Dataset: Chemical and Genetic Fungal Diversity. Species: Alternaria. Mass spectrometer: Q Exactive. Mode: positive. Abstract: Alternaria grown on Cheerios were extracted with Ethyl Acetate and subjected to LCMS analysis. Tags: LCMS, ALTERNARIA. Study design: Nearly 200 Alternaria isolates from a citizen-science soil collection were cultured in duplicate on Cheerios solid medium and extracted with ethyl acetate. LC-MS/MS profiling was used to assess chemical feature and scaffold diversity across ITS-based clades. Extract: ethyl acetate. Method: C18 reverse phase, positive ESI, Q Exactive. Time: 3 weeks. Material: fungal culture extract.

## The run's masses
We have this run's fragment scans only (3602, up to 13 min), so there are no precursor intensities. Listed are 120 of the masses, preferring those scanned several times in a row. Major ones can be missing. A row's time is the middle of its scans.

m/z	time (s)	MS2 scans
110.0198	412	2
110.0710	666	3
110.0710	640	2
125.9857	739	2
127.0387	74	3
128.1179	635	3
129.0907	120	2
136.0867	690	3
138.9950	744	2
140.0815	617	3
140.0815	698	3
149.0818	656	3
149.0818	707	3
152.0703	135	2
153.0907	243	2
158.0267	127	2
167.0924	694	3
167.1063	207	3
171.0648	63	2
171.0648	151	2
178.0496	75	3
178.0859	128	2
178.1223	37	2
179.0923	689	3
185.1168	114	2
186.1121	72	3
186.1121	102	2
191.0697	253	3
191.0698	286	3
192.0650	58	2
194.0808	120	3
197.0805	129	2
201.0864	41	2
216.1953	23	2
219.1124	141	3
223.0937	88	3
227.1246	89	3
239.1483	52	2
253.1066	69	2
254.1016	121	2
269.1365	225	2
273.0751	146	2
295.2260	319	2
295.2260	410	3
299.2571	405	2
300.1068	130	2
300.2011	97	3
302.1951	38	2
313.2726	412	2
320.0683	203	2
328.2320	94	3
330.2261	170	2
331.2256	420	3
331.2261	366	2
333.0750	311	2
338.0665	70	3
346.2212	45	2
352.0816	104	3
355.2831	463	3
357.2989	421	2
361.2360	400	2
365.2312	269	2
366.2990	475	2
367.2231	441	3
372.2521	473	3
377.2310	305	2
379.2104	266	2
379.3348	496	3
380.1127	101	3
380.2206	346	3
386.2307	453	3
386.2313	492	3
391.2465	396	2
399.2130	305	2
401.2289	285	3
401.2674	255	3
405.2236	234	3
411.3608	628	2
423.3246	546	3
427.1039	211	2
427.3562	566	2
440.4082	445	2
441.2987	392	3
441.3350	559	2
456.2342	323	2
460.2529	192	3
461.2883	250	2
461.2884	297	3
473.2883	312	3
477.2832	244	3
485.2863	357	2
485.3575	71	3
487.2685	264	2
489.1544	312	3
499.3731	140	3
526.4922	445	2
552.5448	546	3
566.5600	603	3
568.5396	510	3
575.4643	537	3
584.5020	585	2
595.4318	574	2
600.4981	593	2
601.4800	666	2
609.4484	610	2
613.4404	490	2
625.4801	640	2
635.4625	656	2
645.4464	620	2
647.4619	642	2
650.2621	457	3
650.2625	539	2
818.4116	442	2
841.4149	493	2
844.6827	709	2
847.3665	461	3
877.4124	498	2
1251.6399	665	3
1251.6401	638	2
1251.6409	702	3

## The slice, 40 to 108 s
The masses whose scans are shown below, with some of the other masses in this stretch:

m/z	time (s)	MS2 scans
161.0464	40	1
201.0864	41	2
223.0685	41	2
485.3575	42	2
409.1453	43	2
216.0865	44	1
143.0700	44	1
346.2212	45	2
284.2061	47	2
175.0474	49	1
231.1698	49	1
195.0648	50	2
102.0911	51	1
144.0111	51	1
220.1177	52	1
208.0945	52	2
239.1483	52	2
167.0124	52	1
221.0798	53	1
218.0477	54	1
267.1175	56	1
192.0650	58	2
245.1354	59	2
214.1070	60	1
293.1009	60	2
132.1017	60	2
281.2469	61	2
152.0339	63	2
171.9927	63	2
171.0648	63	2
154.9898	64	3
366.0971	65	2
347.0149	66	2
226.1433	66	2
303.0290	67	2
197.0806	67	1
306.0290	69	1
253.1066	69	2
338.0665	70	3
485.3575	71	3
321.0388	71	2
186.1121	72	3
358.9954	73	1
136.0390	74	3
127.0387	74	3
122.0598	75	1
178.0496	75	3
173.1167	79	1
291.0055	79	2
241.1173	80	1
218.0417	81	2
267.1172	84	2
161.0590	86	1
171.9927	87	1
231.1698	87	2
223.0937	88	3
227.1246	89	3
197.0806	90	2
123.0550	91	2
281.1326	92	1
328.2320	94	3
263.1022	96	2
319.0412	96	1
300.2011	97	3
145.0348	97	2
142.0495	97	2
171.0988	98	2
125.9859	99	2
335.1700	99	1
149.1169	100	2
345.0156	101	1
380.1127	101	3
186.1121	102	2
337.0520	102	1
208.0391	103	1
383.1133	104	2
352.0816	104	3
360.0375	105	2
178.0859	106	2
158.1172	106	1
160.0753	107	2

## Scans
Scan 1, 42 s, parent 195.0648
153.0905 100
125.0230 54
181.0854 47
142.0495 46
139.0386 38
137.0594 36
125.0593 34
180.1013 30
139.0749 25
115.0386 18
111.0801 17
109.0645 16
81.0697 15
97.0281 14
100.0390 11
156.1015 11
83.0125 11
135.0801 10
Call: Likely formula C10H10O4 ([M+H]+, ion C10H11O4+).
Peak assignments: m/z 81.0697 C6H9+; m/z 83.0125 C4H3O2+; m/z 97.0281 C5H5O2+ (C5H6O2 lost); m/z 109.0645 C7H9O+ (C3H2O3 lost); m/z 111.0801 C7H11O+ (C3O3 lost); m/z 115.0386 C5H7O3+ (C5H4O lost); m/z 125.0230 C6H5O3+ (C4H6O lost); m/z 125.0593 C7H9O2+ (C3H2O2 lost); m/z 137.0594 C8H9O2+ (C2H2O2 lost); m/z 139.0386 C7H7O3+ (C3H4O lost); m/z 139.0749 C8H11O2+ (C2O2 lost)

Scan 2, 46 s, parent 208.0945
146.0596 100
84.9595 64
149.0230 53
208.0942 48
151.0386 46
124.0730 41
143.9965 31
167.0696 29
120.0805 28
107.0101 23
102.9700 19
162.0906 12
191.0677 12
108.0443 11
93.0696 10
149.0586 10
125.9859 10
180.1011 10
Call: Tentative composition C9H15NNaO3+. This spectrum alone may not be enough to confirm it.

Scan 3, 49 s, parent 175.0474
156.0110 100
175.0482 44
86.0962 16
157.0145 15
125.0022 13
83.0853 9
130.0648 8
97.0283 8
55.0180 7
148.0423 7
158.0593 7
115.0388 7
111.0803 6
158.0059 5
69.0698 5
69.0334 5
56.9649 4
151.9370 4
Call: Fragments with one fitting formula: 115.0388 C5H7O3+, 97.0283 C5H5O2+, 55.0180 C3H3O+.

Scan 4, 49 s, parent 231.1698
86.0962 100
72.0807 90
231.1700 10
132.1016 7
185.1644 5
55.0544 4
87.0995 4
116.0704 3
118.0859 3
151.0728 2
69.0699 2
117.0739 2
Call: Tentatively ValylIsoleucine, CCC(C)C(NC(=O)C(N)C(C)C)C(=O)O or a related isomer (C11H22N2O3, [M+H]+). Likely class: Carboxylic acids and derivatives.
Peak assignments: m/z 55.0544 C4H7+; m/z 72.0807 C4H10N+; m/z 86.0962 C5H12N+; m/z 132.1016 C6H14NO2+ (C5H9NO lost); m/z 185.1644 C10H21N2O+ (CH2O2 lost); m/z 231.1700 C11H23N2O3+ (precursor)

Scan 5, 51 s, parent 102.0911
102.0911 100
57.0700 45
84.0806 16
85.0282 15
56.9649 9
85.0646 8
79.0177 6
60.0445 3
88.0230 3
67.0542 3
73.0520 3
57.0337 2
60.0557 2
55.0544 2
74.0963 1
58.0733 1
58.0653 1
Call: Ion formula C5H12NO+; adduct and structure open.
Peak assignments: m/z 57.0337 C3H5O+ (C2H7N lost); m/z 57.0700 C4H9+ (CH3NO lost); m/z 60.0445 C2H6NO+ (C3H6 lost); m/z 67.0542 C5H7+ (H2O + NH3 lost); m/z 84.0806 C5H10N+ (H2O lost); m/z 85.0646 C5H9O+ (NH3 lost); m/z 102.0911 C5H12NO+ (precursor)

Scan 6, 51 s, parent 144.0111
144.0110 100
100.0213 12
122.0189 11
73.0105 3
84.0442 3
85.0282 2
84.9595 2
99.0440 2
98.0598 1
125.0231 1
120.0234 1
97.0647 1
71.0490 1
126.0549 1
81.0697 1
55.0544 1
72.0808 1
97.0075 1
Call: Losses from the precursor: CO2 to 100.0213. Fragments with one fitting formula: 85.0282 C4H5O2+, 84.0442 C4H6NO+. Commonly read as 84.0442 (glutamate or glutamine fragment), though other structures fit.

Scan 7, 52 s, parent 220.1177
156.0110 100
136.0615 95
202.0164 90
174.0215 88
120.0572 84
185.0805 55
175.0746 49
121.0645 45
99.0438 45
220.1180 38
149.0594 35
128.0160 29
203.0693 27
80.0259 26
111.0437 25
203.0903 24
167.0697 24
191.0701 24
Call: Ion formula C9H18NO5+; adduct and structure open. This scan alone may not settle the call.

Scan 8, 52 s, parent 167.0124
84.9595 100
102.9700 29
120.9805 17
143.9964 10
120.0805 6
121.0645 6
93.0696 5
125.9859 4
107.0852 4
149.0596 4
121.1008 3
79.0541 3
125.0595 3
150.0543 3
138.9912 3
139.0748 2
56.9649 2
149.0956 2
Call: Likely inorganic or metal-containing ion.

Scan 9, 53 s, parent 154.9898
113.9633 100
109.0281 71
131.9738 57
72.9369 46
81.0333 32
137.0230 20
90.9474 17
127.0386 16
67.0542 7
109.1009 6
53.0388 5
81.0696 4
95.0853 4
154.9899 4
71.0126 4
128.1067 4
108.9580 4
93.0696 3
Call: Likely iron adduct ion: FeC4H7N2O+.

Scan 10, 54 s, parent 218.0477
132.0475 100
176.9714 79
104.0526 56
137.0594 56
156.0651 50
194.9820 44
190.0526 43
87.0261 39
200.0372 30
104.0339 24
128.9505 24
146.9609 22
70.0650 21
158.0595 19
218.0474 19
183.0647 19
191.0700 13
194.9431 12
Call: Tentative composition C8H12NO4S+.
Peak assignments: m/z 70.0650 C4H8N+; m/z 87.0261 C4H7S+; m/z 104.0339 C3H6NO3+; m/z 104.0526 C4H10NS+; m/z 132.0475 C5H10NOS+ (C3H2O3 lost); m/z 137.0594 C8H9O2+ (H3NO2S lost); m/z 146.9609 C3HNO4S+•; m/z 156.0651 C7H10NO3+ (CH2OS lost); m/z 190.0526 C7H12NO3S+ (CO lost); m/z 200.0372 C8H10NO3S+ (H2O lost); m/z 218.0474 C8H12NO4S+ (precursor)

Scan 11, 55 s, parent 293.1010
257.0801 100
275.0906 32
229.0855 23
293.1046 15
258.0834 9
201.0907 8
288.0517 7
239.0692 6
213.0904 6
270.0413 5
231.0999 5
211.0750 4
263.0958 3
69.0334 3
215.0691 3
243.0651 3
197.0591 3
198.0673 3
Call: Formula C15H16O6, ion [M+H]+. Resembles Altenuene (COc1cc(O)c2c(c1)C1=CC(O)C(O)CC1(C)OC2=O) but not peak for peak; possibly an isomer. (Benzopyrans).
Peak assignments: m/z 69.0334 C4H5O+; m/z 197.0591 C13H9O2+; m/z 201.0907 C13H13O2+ (C2H4O4 lost); m/z 211.0750 C14H11O2+; m/z 213.0904 C14H13O2+ (CH4O4 lost); m/z 215.0691 C13H11O3+ (C2H6O3 lost); m/z 229.0855 C14H13O3+ (CH2O2 + H2O lost); m/z 239.0692 C15H11O3+ (3 H2O lost); m/z 257.0801 C15H13O4+ (2 H2O lost); m/z 275.0906 C15H15O5+ (H2O lost); m/z 293.1046 C15H17O6+ (precursor)

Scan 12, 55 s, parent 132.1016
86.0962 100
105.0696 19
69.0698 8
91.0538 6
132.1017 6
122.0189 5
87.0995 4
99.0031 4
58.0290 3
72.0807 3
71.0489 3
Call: Likely formula C6H13NO2 ([M+H]+, ion C6H14NO2+). Likely class: Carboxylic acids and derivatives.
Possible structures for C6H13NO2 [M+H]+ (probability): Leucine, CC(C)CC(N)C(=O)O: 0.15; Isoleucine, CCC(C)C(N)C(=O)O: 0.04; Norleucine, CCCCC(N)C(=O)O: 0.04; something else: 0.77
Peak assignments: m/z 69.0698 C5H9+ (CH5NO2 lost); m/z 86.0962 C5H12N+ (CH2O2 lost); m/z 132.1017 C6H14NO2+ (precursor)

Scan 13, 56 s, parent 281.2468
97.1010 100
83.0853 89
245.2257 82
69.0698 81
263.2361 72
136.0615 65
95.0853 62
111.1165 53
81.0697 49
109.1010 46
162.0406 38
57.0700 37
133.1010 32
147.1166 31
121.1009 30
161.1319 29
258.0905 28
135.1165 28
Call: Ion formula C18H33O2+; adduct and structure open. Likely class: Fatty Acyls.
Peak assignments: m/z 57.0700 C4H9+; m/z 69.0698 C5H9+; m/z 81.0697 C6H9+; m/z 83.0853 C6H11+; m/z 95.0853 C7H11+; m/z 97.1010 C7H13+; m/z 109.1010 C8H13+; m/z 111.1165 C8H15+; m/z 133.1010 C10H13+; m/z 135.1165 C10H15+; m/z 147.1166 C11H15+; m/z 245.2257 C18H29+ (2 H2O lost); m/z 263.2361 C18H31O+ (H2O lost)

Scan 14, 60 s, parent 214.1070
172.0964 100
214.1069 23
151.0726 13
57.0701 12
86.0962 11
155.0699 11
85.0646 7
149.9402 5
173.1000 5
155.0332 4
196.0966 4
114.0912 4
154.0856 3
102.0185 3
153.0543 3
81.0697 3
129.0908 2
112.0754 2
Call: Ion formula C10H16NO4+; adduct and structure open.
Peak assignments: m/z 57.0701 C4H9+; m/z 85.0646 C5H9O+; m/z 86.0962 C5H12N+; m/z 155.0332 C7H7O4+ (C3H9N lost); m/z 155.0699 C8H11O3+ (C2H5NO lost); m/z 172.0964 C8H14NO3+ (C2H2O lost); m/z 214.1069 C10H16NO4+ (precursor)

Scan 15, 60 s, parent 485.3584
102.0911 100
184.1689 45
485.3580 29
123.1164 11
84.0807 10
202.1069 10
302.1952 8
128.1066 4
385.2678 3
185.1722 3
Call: Likely formula C26H48N2O6 ([M+H]+, ion C26H49N2O6+). Likely class: Piperidines.
Possible structures for C26H48N2O6 [M+H]+ (probability): CC1(C)CC(OC(=O)CCC(=O)OC2CC(C)(C)N(CCO)C(C)(C)C2)CC(C)(C)N1CCO: 0.49; CCON1C(C)(C)CC(OC(=O)CCC(=O)OC2CC(C)(C)N(OCC)C(C)(C)C2)CC1(C)C: 0.05; something else: 0.46
Peak assignments: m/z 84.0807 C5H10N+; m/z 102.0911 C5H12NO+; m/z 123.1164 C9H15+; m/z 184.1689 C11H22NO+; m/z 202.1069 C9H16NO4+; m/z 302.1952 C15H28NO5+; m/z 485.3580 C26H49N2O6+ (precursor)

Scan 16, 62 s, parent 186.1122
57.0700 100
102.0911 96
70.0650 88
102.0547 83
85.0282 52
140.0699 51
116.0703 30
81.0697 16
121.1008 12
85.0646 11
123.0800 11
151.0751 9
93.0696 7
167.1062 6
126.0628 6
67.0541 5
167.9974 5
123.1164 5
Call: Tentative composition C9H16NO3+.
Peak assignments: m/z 57.0700 C4H9+; m/z 67.0541 C5H7+; m/z 70.0650 C4H8N+; m/z 81.0697 C6H9+; m/z 85.0282 C4H5O2+; m/z 85.0646 C5H9O+; m/z 93.0696 C7H9+ (C2H7NO3 lost); m/z 102.0547 C4H8NO2+ (C5H8O lost); m/z 102.0911 C5H12NO+ (C4H4O2 lost); m/z 116.0703 C5H10NO2+ (C4H6O lost); m/z 123.0800 C8H11O+ (CH5NO2 lost); m/z 140.0699 C7H10NO2+ (C2H6O lost); m/z 151.0751 C9H11O2+ (H2O + NH3 lost)

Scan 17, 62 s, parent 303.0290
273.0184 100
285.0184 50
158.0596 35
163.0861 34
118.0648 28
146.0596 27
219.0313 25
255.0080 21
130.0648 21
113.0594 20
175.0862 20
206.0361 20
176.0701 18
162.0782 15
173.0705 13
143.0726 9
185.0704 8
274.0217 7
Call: Likely formula C12H12Cl2N2O3 ([M+H]+, ion C12H13Cl2N2O3+).
Peak assignments: m/z 113.0594 C6H9O2+; m/z 118.0648 C8H8N+; m/z 130.0648 C9H8N+; m/z 146.0596 C9H8NO+; m/z 158.0596 C10H8NO+; m/z 162.0782 C9H10N2O+•; m/z 163.0861 C9H11N2O+; m/z 173.0705 C10H9N2O+; m/z 175.0862 C10H11N2O+; m/z 176.0701 C10H10NO2+; m/z 185.0704 C11H9N2O+; m/z 206.0361 C11H9ClNO+ (CH4ClNO2 lost); m/z 219.0313 C11H8ClN2O+; m/z 255.0080 C11H9Cl2N2O+ (CH4O2 lost); m/z 273.0184 C11H11Cl2N2O2+ (CH2O lost); m/z 285.0184 C12H11Cl2N2O2+ (H2O lost)

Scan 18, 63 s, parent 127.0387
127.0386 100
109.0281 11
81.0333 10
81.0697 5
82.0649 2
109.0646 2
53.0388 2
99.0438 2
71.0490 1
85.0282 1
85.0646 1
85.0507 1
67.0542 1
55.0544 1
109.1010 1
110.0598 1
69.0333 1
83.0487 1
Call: Ion formula C6H7O3+; adduct and structure open.
Peak assignments: m/z 53.0388 C4H5+ (C2H2O3 lost); m/z 55.0544 C4H7+ (C2O3 lost); m/z 69.0333 C4H5O+ (C2H2O2 lost); m/z 71.0490 C4H7O+ (C2O2 lost); m/z 81.0333 C5H5O+ (CH2O2 lost); m/z 83.0487 C5H7O+ (CO2 lost); m/z 85.0282 C4H5O2+ (C2H2O lost); m/z 99.0438 C5H7O2+ (CO lost); m/z 109.0281 C6H5O2+ (H2O lost); m/z 127.0386 C6H7O3+ (precursor)

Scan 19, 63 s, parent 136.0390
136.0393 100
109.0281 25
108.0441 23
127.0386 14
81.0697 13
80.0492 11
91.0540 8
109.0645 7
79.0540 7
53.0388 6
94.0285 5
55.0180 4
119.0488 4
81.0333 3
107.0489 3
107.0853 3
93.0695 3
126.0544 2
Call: Ion formula C7H6NO2+; adduct and structure open.
Peak assignments: m/z 53.0388 C4H5+ (C3HNO2 lost); m/z 55.0180 C3H3O+ (C4H3NO lost); m/z 80.0492 C5H6N+ (C2O2 lost); m/z 81.0333 C5H5O+ (C2HNO lost); m/z 94.0285 C5H4NO+ (C2H2O lost); m/z 108.0441 C6H6NO+ (CO lost); m/z 109.0281 C6H5O2+ (HCN lost); m/z 136.0393 C7H6NO2+ (precursor)

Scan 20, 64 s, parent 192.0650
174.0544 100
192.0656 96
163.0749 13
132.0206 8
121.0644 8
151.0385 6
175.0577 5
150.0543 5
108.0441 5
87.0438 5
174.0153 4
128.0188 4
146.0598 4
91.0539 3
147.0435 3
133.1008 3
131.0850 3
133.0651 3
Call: Ion formula C10H10NO3+; adduct and structure open.
Peak assignments: m/z 87.0438 C4H7O2+; m/z 108.0441 C6H6NO+ (C4H4O2 lost); m/z 121.0644 C8H9O+ (C2HNO2 lost); m/z 150.0543 C8H8NO2+ (C2H2O lost); m/z 151.0385 C8H7O3+ (C2H3N lost); m/z 174.0544 C10H8NO2+ (H2O lost); m/z 192.0656 C10H10NO3+ (precursor)

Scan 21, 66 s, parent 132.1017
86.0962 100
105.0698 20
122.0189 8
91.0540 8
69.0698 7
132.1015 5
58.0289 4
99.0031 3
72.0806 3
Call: Likely formula C6H13NO2 ([M+H]+, ion C6H14NO2+). Likely class: Carboxylic acids and derivatives.
Possible structures for C6H13NO2 [M+H]+ (probability): Leucine, CC(C)CC(N)C(=O)O: 0.15; Isoleucine, CCC(C)C(N)C(=O)O: 0.04; Norleucine, CCCCC(N)C(=O)O: 0.04; something else: 0.77
Peak assignments: m/z 69.0698 C5H9+ (CH5NO2 lost); m/z 86.0962 C5H12N+ (CH2O2 lost); m/z 132.1015 C6H14NO2+ (precursor)

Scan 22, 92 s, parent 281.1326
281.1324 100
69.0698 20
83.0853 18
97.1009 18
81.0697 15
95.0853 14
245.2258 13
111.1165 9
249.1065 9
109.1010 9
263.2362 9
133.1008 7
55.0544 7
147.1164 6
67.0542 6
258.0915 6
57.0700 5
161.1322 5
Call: Likely formula C9H18N6O3 ([M+Na]+, ion C9H18N6NaO3+). Another ion of the same compound would help confirm this.
Peak assignments: m/z 55.0544 C4H7+; m/z 57.0700 C4H9+; m/z 67.0542 C5H7+; m/z 69.0698 C5H9+; m/z 249.1065 C8H14N6NaO2+ (CH4O lost); m/z 281.1324 C9H18N6NaO3+ (precursor)

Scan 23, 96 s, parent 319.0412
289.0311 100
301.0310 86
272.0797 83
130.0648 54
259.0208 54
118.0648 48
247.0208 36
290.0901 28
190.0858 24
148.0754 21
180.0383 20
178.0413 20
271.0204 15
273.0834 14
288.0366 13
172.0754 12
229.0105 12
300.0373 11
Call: Likely metal adduct ion.

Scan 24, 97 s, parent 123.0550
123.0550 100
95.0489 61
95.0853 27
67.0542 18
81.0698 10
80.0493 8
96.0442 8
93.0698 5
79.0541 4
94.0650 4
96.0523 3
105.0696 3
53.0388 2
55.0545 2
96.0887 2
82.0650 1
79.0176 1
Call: Ion formula C6H7N2O+; adduct and structure open.

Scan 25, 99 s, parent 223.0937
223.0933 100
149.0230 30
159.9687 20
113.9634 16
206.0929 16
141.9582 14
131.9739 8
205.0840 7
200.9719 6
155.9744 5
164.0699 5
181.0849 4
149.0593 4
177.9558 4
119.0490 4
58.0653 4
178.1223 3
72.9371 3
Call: Ion formula C10H16NaO4+; adduct and structure open. Another ion of the same compound would help confirm this.

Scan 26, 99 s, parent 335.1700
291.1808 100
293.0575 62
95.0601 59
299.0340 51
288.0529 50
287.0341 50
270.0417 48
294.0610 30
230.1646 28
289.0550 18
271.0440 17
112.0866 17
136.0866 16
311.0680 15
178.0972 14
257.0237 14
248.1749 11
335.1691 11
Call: Losses from the precursor: CO2 to 291.1808. Fragments with one fitting formula: 136.0866 C7H10N3+, 112.0866 C5H10N3+, 95.0601 C5H7N2+.

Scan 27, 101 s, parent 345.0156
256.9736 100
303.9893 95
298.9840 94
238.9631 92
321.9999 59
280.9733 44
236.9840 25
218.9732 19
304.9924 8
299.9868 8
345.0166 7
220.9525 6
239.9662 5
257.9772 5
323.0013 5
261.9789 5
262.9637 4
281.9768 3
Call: Likely inorganic or metal-containing ion.

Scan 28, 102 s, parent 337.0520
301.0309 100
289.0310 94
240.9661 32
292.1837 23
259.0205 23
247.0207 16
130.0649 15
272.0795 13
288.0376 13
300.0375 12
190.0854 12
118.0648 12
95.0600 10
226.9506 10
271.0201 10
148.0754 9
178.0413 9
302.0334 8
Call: Likely metal adduct ion.

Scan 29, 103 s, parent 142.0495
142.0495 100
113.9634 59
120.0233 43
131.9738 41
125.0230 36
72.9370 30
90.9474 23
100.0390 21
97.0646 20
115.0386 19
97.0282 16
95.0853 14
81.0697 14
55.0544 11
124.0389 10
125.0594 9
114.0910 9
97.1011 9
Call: Ion formula C6H8NO3+; adduct and structure open. This scan alone may not settle the call.

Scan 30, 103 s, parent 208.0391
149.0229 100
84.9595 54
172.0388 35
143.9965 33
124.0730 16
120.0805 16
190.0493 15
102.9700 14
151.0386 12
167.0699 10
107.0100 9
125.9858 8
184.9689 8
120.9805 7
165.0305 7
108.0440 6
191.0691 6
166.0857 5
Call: Likely calcium adduct ion: CaC7H10N3O2+.

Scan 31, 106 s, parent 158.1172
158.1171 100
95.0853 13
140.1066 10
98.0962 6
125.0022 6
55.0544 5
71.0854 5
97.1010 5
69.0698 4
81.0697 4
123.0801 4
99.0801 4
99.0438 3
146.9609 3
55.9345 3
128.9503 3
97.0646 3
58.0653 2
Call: Ion formula C8H16NO2+; adduct and structure open.
Peak assignments: m/z 55.0544 C4H7+; m/z 58.0653 C3H8N+; m/z 69.0698 C5H9+ (C3H7NO2 lost); m/z 71.0854 C5H11+ (C3H5NO2 lost); m/z 81.0697 C6H9+ (C2H7NO2 lost); m/z 95.0853 C7H11+ (CH5NO2 lost); m/z 97.0646 C6H9O+ (C2H7NO lost); m/z 97.1010 C7H13+ (CH3NO2 lost); m/z 98.0962 C6H12N+ (C2H4O2 lost); m/z 99.0438 C5H7O2+ (C3H9N lost); m/z 99.0801 C6H11O+ (C2H5NO lost); m/z 123.0801 C8H11O+ (H2O + NH3 lost); m/z 140.1066 C8H14NO+ (H2O lost); m/z 158.1171 C8H16NO2+ (precursor)

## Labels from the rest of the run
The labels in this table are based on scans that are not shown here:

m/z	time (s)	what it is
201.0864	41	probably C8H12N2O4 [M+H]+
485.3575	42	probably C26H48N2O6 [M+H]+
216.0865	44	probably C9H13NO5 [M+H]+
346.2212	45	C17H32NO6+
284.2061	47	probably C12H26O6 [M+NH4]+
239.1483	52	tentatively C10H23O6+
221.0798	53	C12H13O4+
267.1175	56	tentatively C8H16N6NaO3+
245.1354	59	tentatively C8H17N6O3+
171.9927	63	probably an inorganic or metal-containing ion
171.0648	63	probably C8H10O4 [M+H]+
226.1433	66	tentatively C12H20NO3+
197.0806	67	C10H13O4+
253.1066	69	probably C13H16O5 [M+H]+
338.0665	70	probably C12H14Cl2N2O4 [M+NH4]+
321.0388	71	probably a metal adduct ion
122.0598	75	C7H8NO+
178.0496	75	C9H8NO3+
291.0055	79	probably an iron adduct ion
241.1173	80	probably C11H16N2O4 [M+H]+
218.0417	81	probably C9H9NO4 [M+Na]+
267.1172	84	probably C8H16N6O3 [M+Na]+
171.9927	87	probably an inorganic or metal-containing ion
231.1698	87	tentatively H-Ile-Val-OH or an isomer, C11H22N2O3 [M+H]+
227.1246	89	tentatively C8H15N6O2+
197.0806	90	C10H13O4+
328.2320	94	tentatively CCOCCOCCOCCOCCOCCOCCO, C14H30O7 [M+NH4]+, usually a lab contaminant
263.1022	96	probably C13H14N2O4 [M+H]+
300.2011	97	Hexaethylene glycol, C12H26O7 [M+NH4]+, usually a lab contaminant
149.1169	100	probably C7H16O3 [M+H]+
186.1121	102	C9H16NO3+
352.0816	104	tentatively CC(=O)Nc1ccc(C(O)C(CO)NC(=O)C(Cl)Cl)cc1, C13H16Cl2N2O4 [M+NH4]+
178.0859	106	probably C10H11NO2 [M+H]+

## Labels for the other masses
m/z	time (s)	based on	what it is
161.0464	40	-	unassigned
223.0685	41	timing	probably [M+Na]+ of the molecule that gives 201.0864 (C8H12N2O4)
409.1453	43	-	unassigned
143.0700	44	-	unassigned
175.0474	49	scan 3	unassigned
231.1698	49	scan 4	tentatively ValylIsoleucine or an isomer, C11H22N2O3 [M+H]+
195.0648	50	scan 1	probably C10H10O4 [M+H]+
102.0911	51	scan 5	C5H12NO+
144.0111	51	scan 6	unassigned
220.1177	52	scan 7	probably C9H18NO5+
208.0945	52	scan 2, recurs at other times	tentatively C9H15NNaO3+ (perhaps background, or a peak's tail)
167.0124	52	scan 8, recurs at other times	probably an inorganic or metal-containing ion (perhaps background, or a peak's tail)
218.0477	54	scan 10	tentatively C8H12NO4S+
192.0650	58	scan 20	C10H10NO3+
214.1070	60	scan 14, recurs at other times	C10H16NO4+ (perhaps background, or a peak's tail)
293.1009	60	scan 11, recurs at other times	tentatively Altenuene or an isomer, C15H16O6 [M+H]+ (perhaps background, or a peak's tail)
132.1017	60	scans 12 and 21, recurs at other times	probably C6H13NO2 [M+H]+ (perhaps background, or a peak's tail)
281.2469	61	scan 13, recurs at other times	C18H33O2+ (perhaps background, or a peak's tail)
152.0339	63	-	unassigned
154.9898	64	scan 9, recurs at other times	probably an iron adduct ion (perhaps background, or a peak's tail)
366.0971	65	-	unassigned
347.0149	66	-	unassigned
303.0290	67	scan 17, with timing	probably [M+H-H2O]+ of the molecule that gives 338.0665 (C12H14Cl2N2O4)
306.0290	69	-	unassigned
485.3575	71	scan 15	probably C26H48N2O6 [M+H]+
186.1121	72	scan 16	tentatively C9H16NO3+
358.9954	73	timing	probably [M+K]+ of the molecule that gives 338.0665 (C12H14Cl2N2O4)
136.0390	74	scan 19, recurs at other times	C7H6NO2+ (perhaps background, or a peak's tail)
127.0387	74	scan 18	C6H7O3+
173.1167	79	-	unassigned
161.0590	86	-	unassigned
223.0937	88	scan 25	probably C10H16NaO4+
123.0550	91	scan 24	probably C6H7N2O+
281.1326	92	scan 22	probably C9H18N6O3 [M+Na]+
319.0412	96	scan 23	probably a metal adduct ion
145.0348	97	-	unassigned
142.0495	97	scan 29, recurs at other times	probably C6H8NO3+ (perhaps background, or a peak's tail)
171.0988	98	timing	probably [M+Na]+ of the molecule that gives 149.1169 (C7H16O3)
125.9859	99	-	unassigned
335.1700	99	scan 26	unassigned
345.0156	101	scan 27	probably an inorganic or metal-containing ion
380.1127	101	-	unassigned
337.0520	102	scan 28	probably a metal adduct ion
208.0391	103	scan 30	probably a calcium adduct ion
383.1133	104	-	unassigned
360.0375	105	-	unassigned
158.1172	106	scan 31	C8H16NO2+
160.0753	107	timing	probably [M+H-H2O]+ of the molecule that gives 178.0859 (C10H11NO2)

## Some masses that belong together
- At 41 s, 2 masses probably come from one molecule, C8H12N2O4: 201.0864 [M+H]+ and 223.0685 [M+Na]+.
- At 70 s, 3 masses probably come from one molecule, C12H14Cl2N2O4: 338.0665 [M+NH4]+, 358.9954 [M+K]+ and 303.0290 [M+H-H2O]+.
- At 100 s, 2 masses probably come from one molecule, C7H16O3: 149.1169 [M+H]+ and 171.0988 [M+Na]+.
- At 106 s, 2 masses probably come from one molecule, C10H11NO2: 178.0859 [M+H]+ and 160.0753 [M+H-H2O]+.